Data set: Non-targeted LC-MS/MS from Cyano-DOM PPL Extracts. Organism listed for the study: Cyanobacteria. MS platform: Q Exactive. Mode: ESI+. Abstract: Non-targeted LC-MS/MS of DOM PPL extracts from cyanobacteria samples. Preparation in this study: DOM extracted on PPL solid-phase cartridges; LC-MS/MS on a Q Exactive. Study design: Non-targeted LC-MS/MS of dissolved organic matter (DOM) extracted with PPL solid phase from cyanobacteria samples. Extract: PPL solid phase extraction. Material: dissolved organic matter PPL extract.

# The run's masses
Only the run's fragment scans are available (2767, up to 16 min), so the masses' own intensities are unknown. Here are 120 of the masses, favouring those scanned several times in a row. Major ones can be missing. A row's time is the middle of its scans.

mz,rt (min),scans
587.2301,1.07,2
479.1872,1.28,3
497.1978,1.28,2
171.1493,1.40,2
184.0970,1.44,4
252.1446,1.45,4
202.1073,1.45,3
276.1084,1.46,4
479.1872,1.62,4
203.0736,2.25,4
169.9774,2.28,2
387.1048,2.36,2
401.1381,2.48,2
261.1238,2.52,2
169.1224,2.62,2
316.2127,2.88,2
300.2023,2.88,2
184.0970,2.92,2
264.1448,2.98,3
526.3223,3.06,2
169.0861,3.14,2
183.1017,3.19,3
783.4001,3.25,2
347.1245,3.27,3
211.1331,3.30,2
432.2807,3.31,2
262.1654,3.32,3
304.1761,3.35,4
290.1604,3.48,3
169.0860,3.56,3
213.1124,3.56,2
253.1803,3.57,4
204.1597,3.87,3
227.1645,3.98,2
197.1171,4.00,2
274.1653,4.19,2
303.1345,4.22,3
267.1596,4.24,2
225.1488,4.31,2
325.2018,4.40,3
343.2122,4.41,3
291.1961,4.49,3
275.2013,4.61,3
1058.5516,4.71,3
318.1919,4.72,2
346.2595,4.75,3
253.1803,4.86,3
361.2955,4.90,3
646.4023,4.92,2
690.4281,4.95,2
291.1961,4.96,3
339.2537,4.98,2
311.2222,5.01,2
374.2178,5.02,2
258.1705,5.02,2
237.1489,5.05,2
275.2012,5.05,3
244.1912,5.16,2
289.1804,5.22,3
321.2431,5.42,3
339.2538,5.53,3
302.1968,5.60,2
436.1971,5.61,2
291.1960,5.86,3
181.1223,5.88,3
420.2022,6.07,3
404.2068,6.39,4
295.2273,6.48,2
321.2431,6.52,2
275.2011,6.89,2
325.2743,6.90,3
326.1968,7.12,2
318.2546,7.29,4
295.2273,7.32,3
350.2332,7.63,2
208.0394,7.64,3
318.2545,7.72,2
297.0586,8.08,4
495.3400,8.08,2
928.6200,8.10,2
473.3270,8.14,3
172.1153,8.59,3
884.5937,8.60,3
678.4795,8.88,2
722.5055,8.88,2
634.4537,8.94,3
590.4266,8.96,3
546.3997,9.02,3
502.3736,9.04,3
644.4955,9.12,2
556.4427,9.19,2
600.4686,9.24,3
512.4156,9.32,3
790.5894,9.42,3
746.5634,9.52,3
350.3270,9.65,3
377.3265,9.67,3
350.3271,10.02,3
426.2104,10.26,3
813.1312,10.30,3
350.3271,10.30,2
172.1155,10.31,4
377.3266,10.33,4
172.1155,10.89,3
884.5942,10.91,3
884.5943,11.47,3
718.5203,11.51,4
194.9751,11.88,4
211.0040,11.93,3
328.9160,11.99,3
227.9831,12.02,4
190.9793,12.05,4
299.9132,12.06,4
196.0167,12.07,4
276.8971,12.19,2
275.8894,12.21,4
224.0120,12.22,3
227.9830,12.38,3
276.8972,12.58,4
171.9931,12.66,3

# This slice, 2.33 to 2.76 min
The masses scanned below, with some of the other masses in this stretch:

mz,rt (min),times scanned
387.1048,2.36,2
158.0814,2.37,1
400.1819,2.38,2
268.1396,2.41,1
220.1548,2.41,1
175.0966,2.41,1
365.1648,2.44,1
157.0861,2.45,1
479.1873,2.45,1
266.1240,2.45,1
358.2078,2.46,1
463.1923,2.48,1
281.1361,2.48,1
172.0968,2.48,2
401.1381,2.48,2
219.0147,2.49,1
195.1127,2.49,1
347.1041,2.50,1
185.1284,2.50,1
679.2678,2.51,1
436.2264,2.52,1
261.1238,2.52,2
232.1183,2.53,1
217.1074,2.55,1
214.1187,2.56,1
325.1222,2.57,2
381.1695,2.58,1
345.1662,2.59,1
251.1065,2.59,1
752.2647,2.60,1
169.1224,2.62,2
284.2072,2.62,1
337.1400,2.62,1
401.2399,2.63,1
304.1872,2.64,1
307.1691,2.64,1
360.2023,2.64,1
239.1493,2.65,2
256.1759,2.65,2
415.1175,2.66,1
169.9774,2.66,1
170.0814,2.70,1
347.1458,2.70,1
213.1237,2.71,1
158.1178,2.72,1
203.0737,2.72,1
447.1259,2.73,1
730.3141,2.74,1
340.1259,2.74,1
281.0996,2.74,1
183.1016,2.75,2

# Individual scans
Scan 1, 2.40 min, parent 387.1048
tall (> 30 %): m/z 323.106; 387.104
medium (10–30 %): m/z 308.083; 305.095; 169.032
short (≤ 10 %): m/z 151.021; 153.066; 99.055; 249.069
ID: Ranked ion formulas (unconfirmed): C16H23N2O5S2+ 0.17.

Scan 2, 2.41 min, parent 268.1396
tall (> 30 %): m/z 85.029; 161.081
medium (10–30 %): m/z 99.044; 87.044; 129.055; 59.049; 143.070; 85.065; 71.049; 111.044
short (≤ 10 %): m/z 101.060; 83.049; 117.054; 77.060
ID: Ion C10H22NO7+, likely [M+NH4]+ of C10H18O7; structure open. Estimated probability 0.77.
Annotated peaks:
- m/z 59.049 C3H7O+
- m/z 71.049 C4H7O+
- m/z 77.060 C3H9O2+
- m/z 83.049 C5H7O+
- m/z 85.029 C4H5O2+
- m/z 85.065 C5H9O+
- m/z 87.044 C4H7O2+
- m/z 99.044 C5H7O2+
- m/z 101.060 C5H9O2+
- m/z 111.044 C6H7O2+
- m/z 117.054 C5H9O3+
- m/z 129.055 C6H9O3+
- m/z 143.070 C7H11O3+
- m/z 161.081 C7H13O4+

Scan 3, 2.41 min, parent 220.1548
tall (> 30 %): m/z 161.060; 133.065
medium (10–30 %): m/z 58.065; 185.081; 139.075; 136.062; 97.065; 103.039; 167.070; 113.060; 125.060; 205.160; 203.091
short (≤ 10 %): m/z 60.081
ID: Best ion formula, uncertain: C10H22NO4+.

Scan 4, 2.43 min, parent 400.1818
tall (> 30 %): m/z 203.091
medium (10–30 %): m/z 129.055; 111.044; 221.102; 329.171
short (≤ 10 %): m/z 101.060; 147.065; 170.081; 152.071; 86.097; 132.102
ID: Ion C15H30NO11+, likely [M+NH4]+ of C15H26O11; structure open. Estimated probability 0.97.
Annotated peaks:
- m/z 101.060 C5H9O2+
- m/z 111.044 C6H7O2+
- m/z 129.055 C6H9O3+
- m/z 147.065 C6H11O4+
- m/z 152.071 C8H10NO2+
- m/z 170.081 C8H12NO3+
- m/z 203.091 C9H15O5+
- m/z 221.102 C9H17O6+

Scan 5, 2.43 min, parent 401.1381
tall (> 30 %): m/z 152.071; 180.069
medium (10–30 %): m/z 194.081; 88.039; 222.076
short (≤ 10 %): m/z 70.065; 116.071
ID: Best ion formula, uncertain: C17H25N2O7S+. Estimated probability 0.51.
Annotated peaks:
- m/z 70.065 C4H8N+
- m/z 88.039 C3H6NO2+
- m/z 116.071 C5H10NO2+
- m/z 152.071 C8H10NO2+
- m/z 180.069 C6H14NO3S+
- m/z 194.081 C10H12NO3+
- m/z 222.076 C11H12NO4+

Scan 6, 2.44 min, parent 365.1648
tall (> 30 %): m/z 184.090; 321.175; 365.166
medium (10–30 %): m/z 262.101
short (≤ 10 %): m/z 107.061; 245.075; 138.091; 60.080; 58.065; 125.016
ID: Ranked ion formulas (unconfirmed): C17H25N4O3S+ 0.17. Losses from the precursor: CO2 to 321.175. By mass alone: 107.061 C6H7N2+, 60.080 C3H10N+.

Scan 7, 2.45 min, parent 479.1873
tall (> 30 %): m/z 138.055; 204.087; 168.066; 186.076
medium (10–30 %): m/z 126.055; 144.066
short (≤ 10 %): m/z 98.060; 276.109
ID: Likely (NAG)(NAM)-None, CC(=O)NC1C(OC2C(CO)OC(O)C(NC(C)=O)C2OC(C)C(=O)O)OC(CO)C(O)C1O or a close isomer (C19H32N2O13, [M+H-H2O]+). Estimated probability 0.82. Likely class: Organooxygen compounds.
Structure candidates, most likely first:
- (NAG)(NAM)-None, CC(=O)NC1C(OC2C(CO)OC(O)C(NC(C)=O)C2OC(C)C(=O)O)OC(CO)C(O)C1O as [M+H-H2O]+ 0.48
- (NAG)(anNAM)-None, CC(=O)NC1C(OC2C3COC(O3)C(NC(C)=O)C2OC(C)C(=O)O)OC(CO)C(O)C1O as [M+H]+ 0.07
- beta-MurNAc-(1->4)-GlcpNAc, CC(=O)NC1C(O)OC(CO)C(OC2OC(CO)C(O)C(OC(C)C(=O)O)C2NC(C)=O)C1O as [M+H-H2O]+ 0.07
- CC(=O)NC1C(OC(=O)C(C)OC2C(O)C(CO)OC(O)C2NC(C)=O)OC(CO)C(O)C1O as [M+H-H2O]+ 0.03
- none of these 0.35
Annotated peaks:
- m/z 98.060 C5H8NO+
- m/z 126.055 C6H8NO2+
- m/z 138.055 C7H8NO2+
- m/z 144.066 C6H10NO3+
- m/z 168.066 C8H10NO3+
- m/z 186.076 C8H12NO4+
- m/z 204.087 C8H14NO5+
- m/z 276.109 C11H18NO7+

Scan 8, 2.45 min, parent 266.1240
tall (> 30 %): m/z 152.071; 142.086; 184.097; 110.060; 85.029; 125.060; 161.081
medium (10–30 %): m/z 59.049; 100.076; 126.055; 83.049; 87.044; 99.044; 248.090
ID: Best ion formula, uncertain: C10H20NO7+. Estimated probability 0.83.
Annotated peaks:
- m/z 59.049 C3H7O+
- m/z 83.049 C5H7O+
- m/z 85.029 C4H5O2+
- m/z 87.044 C4H7O2+
- m/z 99.044 C5H7O2+
- m/z 100.076 C5H10NO+
- m/z 110.060 C6H8NO+
- m/z 125.060 C7H9O2+
- m/z 126.055 C6H8NO2+
- m/z 142.086 C7H12NO2+
- m/z 152.071 C8H10NO2+
- m/z 161.081 C7H13O4+
- m/z 184.097 C9H14NO3+

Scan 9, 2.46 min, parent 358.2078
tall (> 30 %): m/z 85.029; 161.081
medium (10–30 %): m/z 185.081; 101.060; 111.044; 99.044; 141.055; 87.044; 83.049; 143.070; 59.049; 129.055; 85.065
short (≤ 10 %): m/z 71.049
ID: Ranked ion formulas (unconfirmed): C14H32NO9+ 0.47. By mass alone: 101.060 C5H9O2+, 99.044 C5H7O2+, 87.044 C4H7O2+, 85.029 C4H5O2+, 59.049 C3H7O+.

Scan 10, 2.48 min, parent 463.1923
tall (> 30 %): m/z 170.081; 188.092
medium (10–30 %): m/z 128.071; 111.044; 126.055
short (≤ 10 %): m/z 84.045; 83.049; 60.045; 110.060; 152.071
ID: Best ion formula, uncertain: C19H31N2O11+. Estimated probability 0.89.
Annotated peaks:
- m/z 60.045 C2H6NO+
- m/z 83.049 C5H7O+
- m/z 84.045 C4H6NO+
- m/z 110.060 C6H8NO+
- m/z 111.044 C6H7O2+
- m/z 126.055 C6H8NO2+
- m/z 128.071 C6H10NO2+
- m/z 152.071 C8H10NO2+
- m/z 170.081 C8H12NO3+
- m/z 188.092 C8H14NO4+

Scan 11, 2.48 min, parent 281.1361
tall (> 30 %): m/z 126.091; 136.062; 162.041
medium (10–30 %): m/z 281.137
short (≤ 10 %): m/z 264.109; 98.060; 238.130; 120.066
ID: By mass alone: 120.066 C4H10NO3+.

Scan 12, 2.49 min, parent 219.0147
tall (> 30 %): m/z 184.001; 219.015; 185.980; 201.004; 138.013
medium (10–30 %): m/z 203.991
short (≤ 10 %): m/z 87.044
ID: Ion C8H11O3S2+, likely [M+H]+ of C8H10O3S2; structure open. Estimated probability 0.72.
Structure candidates for C8H10O3S2 [M+H]+, most likely first:
- Cc1ccc(S(C)=O)cc1S(=O)O 0.14
- COc1c(C(=O)O)sc(SC)c1C 0.03
- none of these 0.83
Annotated peaks:
- m/z 87.044 C4H7O2+
- m/z 138.013 C7H6OS+•
- m/z 184.001 C8H8OS2+•
- m/z 185.980 C7H6O2S2+•
- m/z 201.004 C8H9O2S2+ (loss of H2O)
- m/z 203.991 C7H8O3S2+•
- m/z 219.015 C8H11O3S2+ precursor

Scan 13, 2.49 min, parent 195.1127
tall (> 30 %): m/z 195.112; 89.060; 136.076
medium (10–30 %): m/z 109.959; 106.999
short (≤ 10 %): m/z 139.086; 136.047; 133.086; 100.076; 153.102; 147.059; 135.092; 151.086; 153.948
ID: Ion C10H15N2O2+, likely [M+H]+ of C10H14N2O2; structure open. Estimated probability 0.84.
Annotated peaks:
- m/z 100.076 C5H10NO+ (loss of C5H5NO)
- m/z 135.092 C8H11N2+ (loss of C2H4O2)
- m/z 136.076 C8H10NO+ (loss of C2H5NO)
- m/z 139.086 C7H11N2O+ (loss of C3H4O)
- m/z 151.086 C8H11N2O+ (loss of C2H4O)
- m/z 153.102 C8H13N2O+ (loss of C2H2O)
- m/z 195.112 C10H15N2O2+ precursor

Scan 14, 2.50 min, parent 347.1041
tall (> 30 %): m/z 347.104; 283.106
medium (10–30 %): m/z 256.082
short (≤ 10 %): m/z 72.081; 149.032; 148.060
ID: Ion C15H20N2NaO4S+, likely [M+Na]+ of C15H20N2O4S; structure open. Estimated probability 0.98.
Annotated peaks:
- m/z 72.081 C4H10N+
- m/z 148.060 C5H10NO4+
- m/z 149.032 C5H6N2NaO2+
- m/z 256.082 C12H13N2NaO3+•
- m/z 283.106 C14H16N2NaO3+ (loss of CH4OS)
- m/z 347.104 C15H20N2NaO4S+ precursor

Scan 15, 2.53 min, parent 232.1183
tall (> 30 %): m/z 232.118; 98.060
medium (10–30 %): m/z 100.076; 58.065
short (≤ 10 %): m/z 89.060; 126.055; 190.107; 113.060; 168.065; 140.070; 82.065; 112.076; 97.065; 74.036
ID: The ion is C10H18NO5+. Estimated probability 0.99.
Annotated peaks:
- m/z 58.065 C3H8N+
- m/z 82.065 C5H8N+
- m/z 89.060 C4H9O2+
- m/z 97.065 C6H9O+
- m/z 98.060 C5H8NO+
- m/z 100.076 C5H10NO+
- m/z 112.076 C6H10NO+
- m/z 113.060 C6H9O2+
- m/z 126.055 C6H8NO2+
- m/z 140.070 C7H10NO2+ (loss of C3H8O3)
- m/z 168.065 C8H10NO3+
- m/z 190.107 C8H16NO4+ (loss of C2H2O)
- m/z 232.118 C10H18NO5+ precursor

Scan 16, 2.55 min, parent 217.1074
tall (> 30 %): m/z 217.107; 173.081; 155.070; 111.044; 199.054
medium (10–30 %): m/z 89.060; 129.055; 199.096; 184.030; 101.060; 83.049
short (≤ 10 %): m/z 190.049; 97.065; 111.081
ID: Best ion formula, uncertain: C10H17O5+. Estimated probability 0.69.
Annotated peaks:
- m/z 83.049 C5H7O+
- m/z 89.060 C4H9O2+
- m/z 97.065 C6H9O+
- m/z 101.060 C5H9O2+
- m/z 111.044 C6H7O2+
- m/z 111.081 C7H11O+
- m/z 129.055 C6H9O3+ (loss of C4H8O2)
- m/z 155.070 C8H11O3+ (loss of C2H6O2)
- m/z 173.081 C8H13O4+ (loss of C2H4O)
- m/z 199.096 C10H15O4+ (loss of H2O)
- m/z 217.107 C10H17O5+ precursor

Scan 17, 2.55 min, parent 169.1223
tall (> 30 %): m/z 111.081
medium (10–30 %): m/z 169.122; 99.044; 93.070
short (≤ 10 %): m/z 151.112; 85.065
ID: The ion is C10H17O2+. Estimated probability 1.00.
Annotated peaks:
- m/z 85.065 C5H9O+ (loss of C5H8O)
- m/z 93.070 C7H9+ (loss of C3H8O2)
- m/z 99.044 C5H7O2+ (loss of C5H10)
- m/z 111.081 C7H11O+ (loss of C3H6O)
- m/z 151.112 C10H15O+ (loss of H2O)
- m/z 169.122 C10H17O2+ precursor

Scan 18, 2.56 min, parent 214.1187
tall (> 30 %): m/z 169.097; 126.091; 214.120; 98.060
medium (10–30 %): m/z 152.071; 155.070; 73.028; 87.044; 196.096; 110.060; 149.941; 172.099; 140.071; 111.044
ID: Ion C9H16N3O3+, likely [M+H]+ of C9H15N3O3; structure open. Estimated probability 0.90.
Structure candidates for C9H15N3O3 [M+H]+, most likely first:
- N'-[3-(2-oxopyrrolidin-1-yl)propyl]oxamide, NC(=O)C(=O)NCCCN1CCCC1=O 0.26
- none of these 0.74
Annotated peaks:
- m/z 73.028 C3H5O2+
- m/z 87.044 C4H7O2+
- m/z 98.060 C5H8NO+
- m/z 110.060 C6H8NO+
- m/z 111.044 C6H7O2+
- m/z 126.091 C7H12NO+ (loss of C2H4N2O2)
- m/z 140.071 C7H10NO2+ (loss of C2H6N2O)
- m/z 152.071 C8H10NO2+ (loss of CH6N2O)
- m/z 155.070 C8H11O3+ (loss of CH5N3)
- m/z 169.097 C8H13N2O2+ (loss of CH3NO)
- m/z 214.120 C9H16N3O3+ precursor

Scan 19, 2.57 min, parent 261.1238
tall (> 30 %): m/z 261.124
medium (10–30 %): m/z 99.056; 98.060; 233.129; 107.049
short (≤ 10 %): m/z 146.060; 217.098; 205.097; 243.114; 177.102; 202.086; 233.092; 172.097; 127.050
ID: The ion is C14H17N2O3+. Estimated probability 0.99. Likely class: Carboxylic acids and derivatives.
Annotated peaks:
- m/z 98.060 C5H8NO+
- m/z 99.056 C4H7N2O+
- m/z 107.049 C7H7O+
- m/z 127.050 C5H7N2O2+
- m/z 146.060 C9H8NO+
- m/z 172.097 C8H14NO3+ (loss of C6H3N)
- m/z 177.102 C10H13N2O+ (loss of C4H4O2)
- m/z 202.086 C12H12NO2+ (loss of C2H5NO)
- m/z 205.097 C11H13N2O2+ (loss of C3H4O)
- m/z 217.098 C12H13N2O2+ (loss of C2H4O)
- m/z 233.092 C12H13N2O3+ (loss of C2H4)
- m/z 233.129 C13H17N2O2+ (loss of CO)
- m/z 243.114 C14H15N2O2+ (loss of H2O)
- m/z 261.124 C14H17N2O3+ precursor

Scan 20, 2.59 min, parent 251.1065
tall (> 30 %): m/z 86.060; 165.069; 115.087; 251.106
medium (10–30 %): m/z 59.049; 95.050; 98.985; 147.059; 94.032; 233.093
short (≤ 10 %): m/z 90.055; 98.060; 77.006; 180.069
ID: Best ion formula, uncertain: C9H19N2O4S+. Estimated probability 0.81.
Annotated peaks:
- m/z 59.049 C3H7O+
- m/z 77.006 C2H5OS+
- m/z 86.060 C4H8NO+
- m/z 90.055 C3H8NO2+
- m/z 94.032 C2H8NOS+
- m/z 95.050 C6H7O+
- m/z 98.060 C5H8NO+
- m/z 115.087 C5H11N2O+
- m/z 147.059 C5H11N2OS+
- m/z 165.069 C5H13N2O2S+ (loss of C4H6O2)
- m/z 180.069 C6H14NO3S+ (loss of C3H5NO)
- m/z 251.106 C9H19N2O4S+ precursor

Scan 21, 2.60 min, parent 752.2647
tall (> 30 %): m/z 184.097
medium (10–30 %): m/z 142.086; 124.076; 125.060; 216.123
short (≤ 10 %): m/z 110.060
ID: The ion is best explained as C24H50NO25+.
Annotated peaks:
- m/z 125.060 C7H9O2+
- m/z 184.097 C9H14NO3+
- m/z 216.123 C10H18NO4+

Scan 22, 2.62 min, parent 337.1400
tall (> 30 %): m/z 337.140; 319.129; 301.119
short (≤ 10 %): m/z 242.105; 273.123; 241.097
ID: Ion C16H21N2O6+, likely [M+H]+ of C16H20N2O6; structure open. Estimated probability 0.90.
Annotated peaks:
- m/z 241.097 C14H13N2O2+
- m/z 273.123 C15H17N2O3+ (loss of CH2O2 + H2O)
- m/z 301.119 C16H17N2O4+ (loss of 2 H2O)
- m/z 319.129 C16H19N2O5+ (loss of H2O)
- m/z 337.140 C16H21N2O6+ precursor

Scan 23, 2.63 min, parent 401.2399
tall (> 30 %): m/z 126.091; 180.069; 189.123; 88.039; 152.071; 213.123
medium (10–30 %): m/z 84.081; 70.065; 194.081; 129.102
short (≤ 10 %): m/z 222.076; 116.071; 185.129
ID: Best ion formula, uncertain: C18H33N4O6+. Estimated probability 0.60.
Structure candidates for C18H32N4O6 [M+H]+, most likely first:
- CC(=O)NCCCCC(NC(=O)C(CCCCNC(C)=O)NC(C)=O)C(=O)O 0.06
- CCOC(=O)C(C)NC(=O)C(C)NC(=O)C(CCCCNC(C)=O)NC(C)=O (in silico) 0.04
- none of these 0.90
Annotated peaks:
- m/z 70.065 C4H8N+
- m/z 84.081 C5H10N+
- m/z 88.039 C3H6NO2+
- m/z 116.071 C5H10NO2+
- m/z 126.091 C7H12NO+
- m/z 129.102 C6H13N2O+
- m/z 152.071 C8H10NO2+
- m/z 180.069 C12H8N2+•
- m/z 185.129 C9H17N2O2+
- m/z 189.123 C8H17N2O3+
- m/z 194.081 C10H12NO3+
- m/z 213.123 C10H17N2O3+

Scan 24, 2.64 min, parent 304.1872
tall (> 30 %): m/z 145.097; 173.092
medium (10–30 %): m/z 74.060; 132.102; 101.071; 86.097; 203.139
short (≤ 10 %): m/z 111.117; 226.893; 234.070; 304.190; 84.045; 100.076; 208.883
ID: Ion C13H26N3O5+, likely [M+H]+ of C13H25N3O5; structure open. Estimated probability 0.95.
Structure candidates for C13H25N3O5 [M+H]+, most likely first:
- Thr-Ala-Ile, CCC(C)C(NC(=O)C(C)NC(=O)C(N)C(C)O)C(=O)O 0.26
- Thr-Ala-Leu, CC(C)CC(NC(=O)C(C)NC(=O)C(N)C(C)O)C(=O)O 0.09
- none of these 0.65
Annotated peaks:
- m/z 74.060 C3H8NO+
- m/z 84.045 C4H6NO+
- m/z 86.097 C5H12N+
- m/z 100.076 C5H10NO+
- m/z 101.071 C4H9N2O+
- m/z 111.117 C8H15+
- m/z 132.102 C6H14NO2+
- m/z 145.097 C6H13N2O2+
- m/z 173.092 C7H13N2O3+
- m/z 203.139 C9H19N2O3+
- m/z 304.190 C13H26N3O5+ precursor

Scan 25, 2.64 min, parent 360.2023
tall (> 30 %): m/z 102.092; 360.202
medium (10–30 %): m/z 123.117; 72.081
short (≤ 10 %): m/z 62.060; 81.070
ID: Ion C17H30NO7+, likely [M+H]+ of C17H29NO7; structure open. Estimated probability 0.91.
Structure candidates for C17H29NO7 [M+H]+, most likely first:
- CC1(C)CC(OC(=O)CC(CC(=O)O)C(=O)O)CC(C)(C)N1CCO (in silico) 0.13
- none of these 0.87
Annotated peaks:
- m/z 62.060 C2H8NO+
- m/z 72.081 C4H10N+
- m/z 81.070 C6H9+
- m/z 102.092 C5H12NO+
- m/z 123.117 C9H15+
- m/z 360.202 C17H30NO7+ precursor

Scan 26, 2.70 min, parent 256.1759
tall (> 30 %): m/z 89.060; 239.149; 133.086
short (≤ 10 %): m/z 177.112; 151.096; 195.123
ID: C10H22O6, seen as [M+NH4]+; assigned to pentaethylene glycol, OCCOCCOCCOCCOCCO. Estimated probability 0.91.
Structure candidates for C10H22O6 [M+NH4]+, most likely first:
- pentaethylene glycol, OCCOCCOCCOCCOCCO 0.91
- none of these 0.09
Annotated peaks:
- m/z 89.060 C4H9O2+
- m/z 133.086 C6H13O3+
- m/z 151.096 C6H15O4+
- m/z 177.112 C8H17O4+
- m/z 195.123 C8H19O5+ (loss of C2H7NO)
- m/z 239.149 C10H23O6+ (loss of NH3)

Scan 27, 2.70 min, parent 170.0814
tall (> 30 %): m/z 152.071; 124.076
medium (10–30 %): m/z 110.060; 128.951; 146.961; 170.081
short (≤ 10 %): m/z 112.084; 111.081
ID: The ion is C8H12NO3+. Estimated probability 0.97.
Annotated peaks:
- m/z 110.060 C6H8NO+ (loss of C2H4O2)
- m/z 111.081 C7H11O+ (loss of CHNO2)
- m/z 124.076 C7H10NO+ (loss of CH2O2)
- m/z 152.071 C8H10NO2+ (loss of H2O)
- m/z 170.081 C8H12NO3+ precursor

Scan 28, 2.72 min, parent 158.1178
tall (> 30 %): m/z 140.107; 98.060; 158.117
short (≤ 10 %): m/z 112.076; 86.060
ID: Ion C8H16NO2+, likely [M+H]+ of C8H15NO2; structure open. Estimated probability 0.96. Likely class: Pyrrolidines.
Annotated peaks:
- m/z 86.060 C4H8NO+ (loss of C4H8O)
- m/z 98.060 C5H8NO+ (loss of C3H8O)
- m/z 112.076 C6H10NO+ (loss of C2H6O)
- m/z 140.107 C8H14NO+ (loss of H2O)
- m/z 158.117 C8H16NO2+ precursor

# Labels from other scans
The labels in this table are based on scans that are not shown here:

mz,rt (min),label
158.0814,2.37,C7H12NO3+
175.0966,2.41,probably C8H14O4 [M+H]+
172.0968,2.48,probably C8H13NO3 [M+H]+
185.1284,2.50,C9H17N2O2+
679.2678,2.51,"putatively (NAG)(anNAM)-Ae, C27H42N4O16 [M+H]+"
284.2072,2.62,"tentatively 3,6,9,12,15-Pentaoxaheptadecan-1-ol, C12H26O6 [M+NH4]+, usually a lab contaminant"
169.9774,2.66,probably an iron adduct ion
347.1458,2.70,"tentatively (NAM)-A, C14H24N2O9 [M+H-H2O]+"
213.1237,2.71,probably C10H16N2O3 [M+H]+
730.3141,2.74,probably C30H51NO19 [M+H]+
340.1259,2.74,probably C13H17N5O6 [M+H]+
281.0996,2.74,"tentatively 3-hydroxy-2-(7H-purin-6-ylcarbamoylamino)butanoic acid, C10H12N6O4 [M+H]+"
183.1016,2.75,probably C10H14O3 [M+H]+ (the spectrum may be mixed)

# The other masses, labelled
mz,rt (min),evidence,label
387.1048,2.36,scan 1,unassigned
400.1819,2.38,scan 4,probably C15H26O11 [M+NH4]+
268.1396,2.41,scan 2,probably C10H18O7 [M+NH4]+
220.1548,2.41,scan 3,tentatively C10H22NO4+
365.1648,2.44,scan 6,unassigned
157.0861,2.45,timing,probably [M+H-H2O]+ of the molecule that gives 175.0966 (C8H14O4)
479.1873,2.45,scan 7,"likely (NAG)(NAM)-None or an isomer, C19H32N2O13 [M+H-H2O]+"
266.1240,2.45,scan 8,tentatively C10H20NO7+
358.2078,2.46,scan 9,unassigned
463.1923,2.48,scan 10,tentatively C19H31N2O11+
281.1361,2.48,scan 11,unassigned
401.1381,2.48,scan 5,tentatively C17H25N2O7S+
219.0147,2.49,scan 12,probably C8H10O3S2 [M+H]+
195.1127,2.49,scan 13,probably C10H14N2O2 [M+H]+
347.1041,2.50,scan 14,probably C15H20N2O4S [M+Na]+
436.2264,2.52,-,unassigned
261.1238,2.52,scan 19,C14H17N2O3+
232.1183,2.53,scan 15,C10H18NO5+
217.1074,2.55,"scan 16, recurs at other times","tentatively C10H17O5+ (perhaps background, or a peak's tail)"
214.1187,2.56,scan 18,probably C9H15N3O3 [M+H]+
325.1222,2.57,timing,probably [M+H]+ of the molecule that gives 347.1041 (C15H20N2O4S)
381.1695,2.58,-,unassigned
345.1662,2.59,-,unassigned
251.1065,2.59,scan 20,tentatively C9H19N2O4S+
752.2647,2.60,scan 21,C24H50NO25+
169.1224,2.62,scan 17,C10H17O2+
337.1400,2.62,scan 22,probably C16H20N2O6 [M+H]+
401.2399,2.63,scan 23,tentatively C18H33N4O6+
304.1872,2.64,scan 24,probably C13H25N3O5 [M+H]+
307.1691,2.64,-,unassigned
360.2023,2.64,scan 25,probably C17H29NO7 [M+H]+
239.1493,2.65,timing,"probably [M+H]+ of the molecule that gives 256.1759 (pentaethylene glycol), usually a lab contaminant"
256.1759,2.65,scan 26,"pentaethylene glycol, C10H22O6 [M+NH4]+, usually a lab contaminant"
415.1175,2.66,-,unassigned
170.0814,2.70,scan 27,C8H12NO3+
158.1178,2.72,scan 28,probably C8H15NO2 [M+H]+
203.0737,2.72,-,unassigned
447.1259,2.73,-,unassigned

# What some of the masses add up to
- At 2.41 min, 2 masses probably come from one molecule, C8H14O4: 175.0966 [M+H]+ and 157.0861 [M+H-H2O]+.
- At 2.50 min, 2 masses probably come from one molecule, C15H20N2O4S: 347.1041 [M+Na]+ and 325.1222 [M+H]+.
- At 2.65 min, 2 masses probably come from one molecule, pentaethylene glycol (C10H22O6), usually a lab contaminant: 256.1759 [M+NH4]+ and 239.1493 [M+H]+.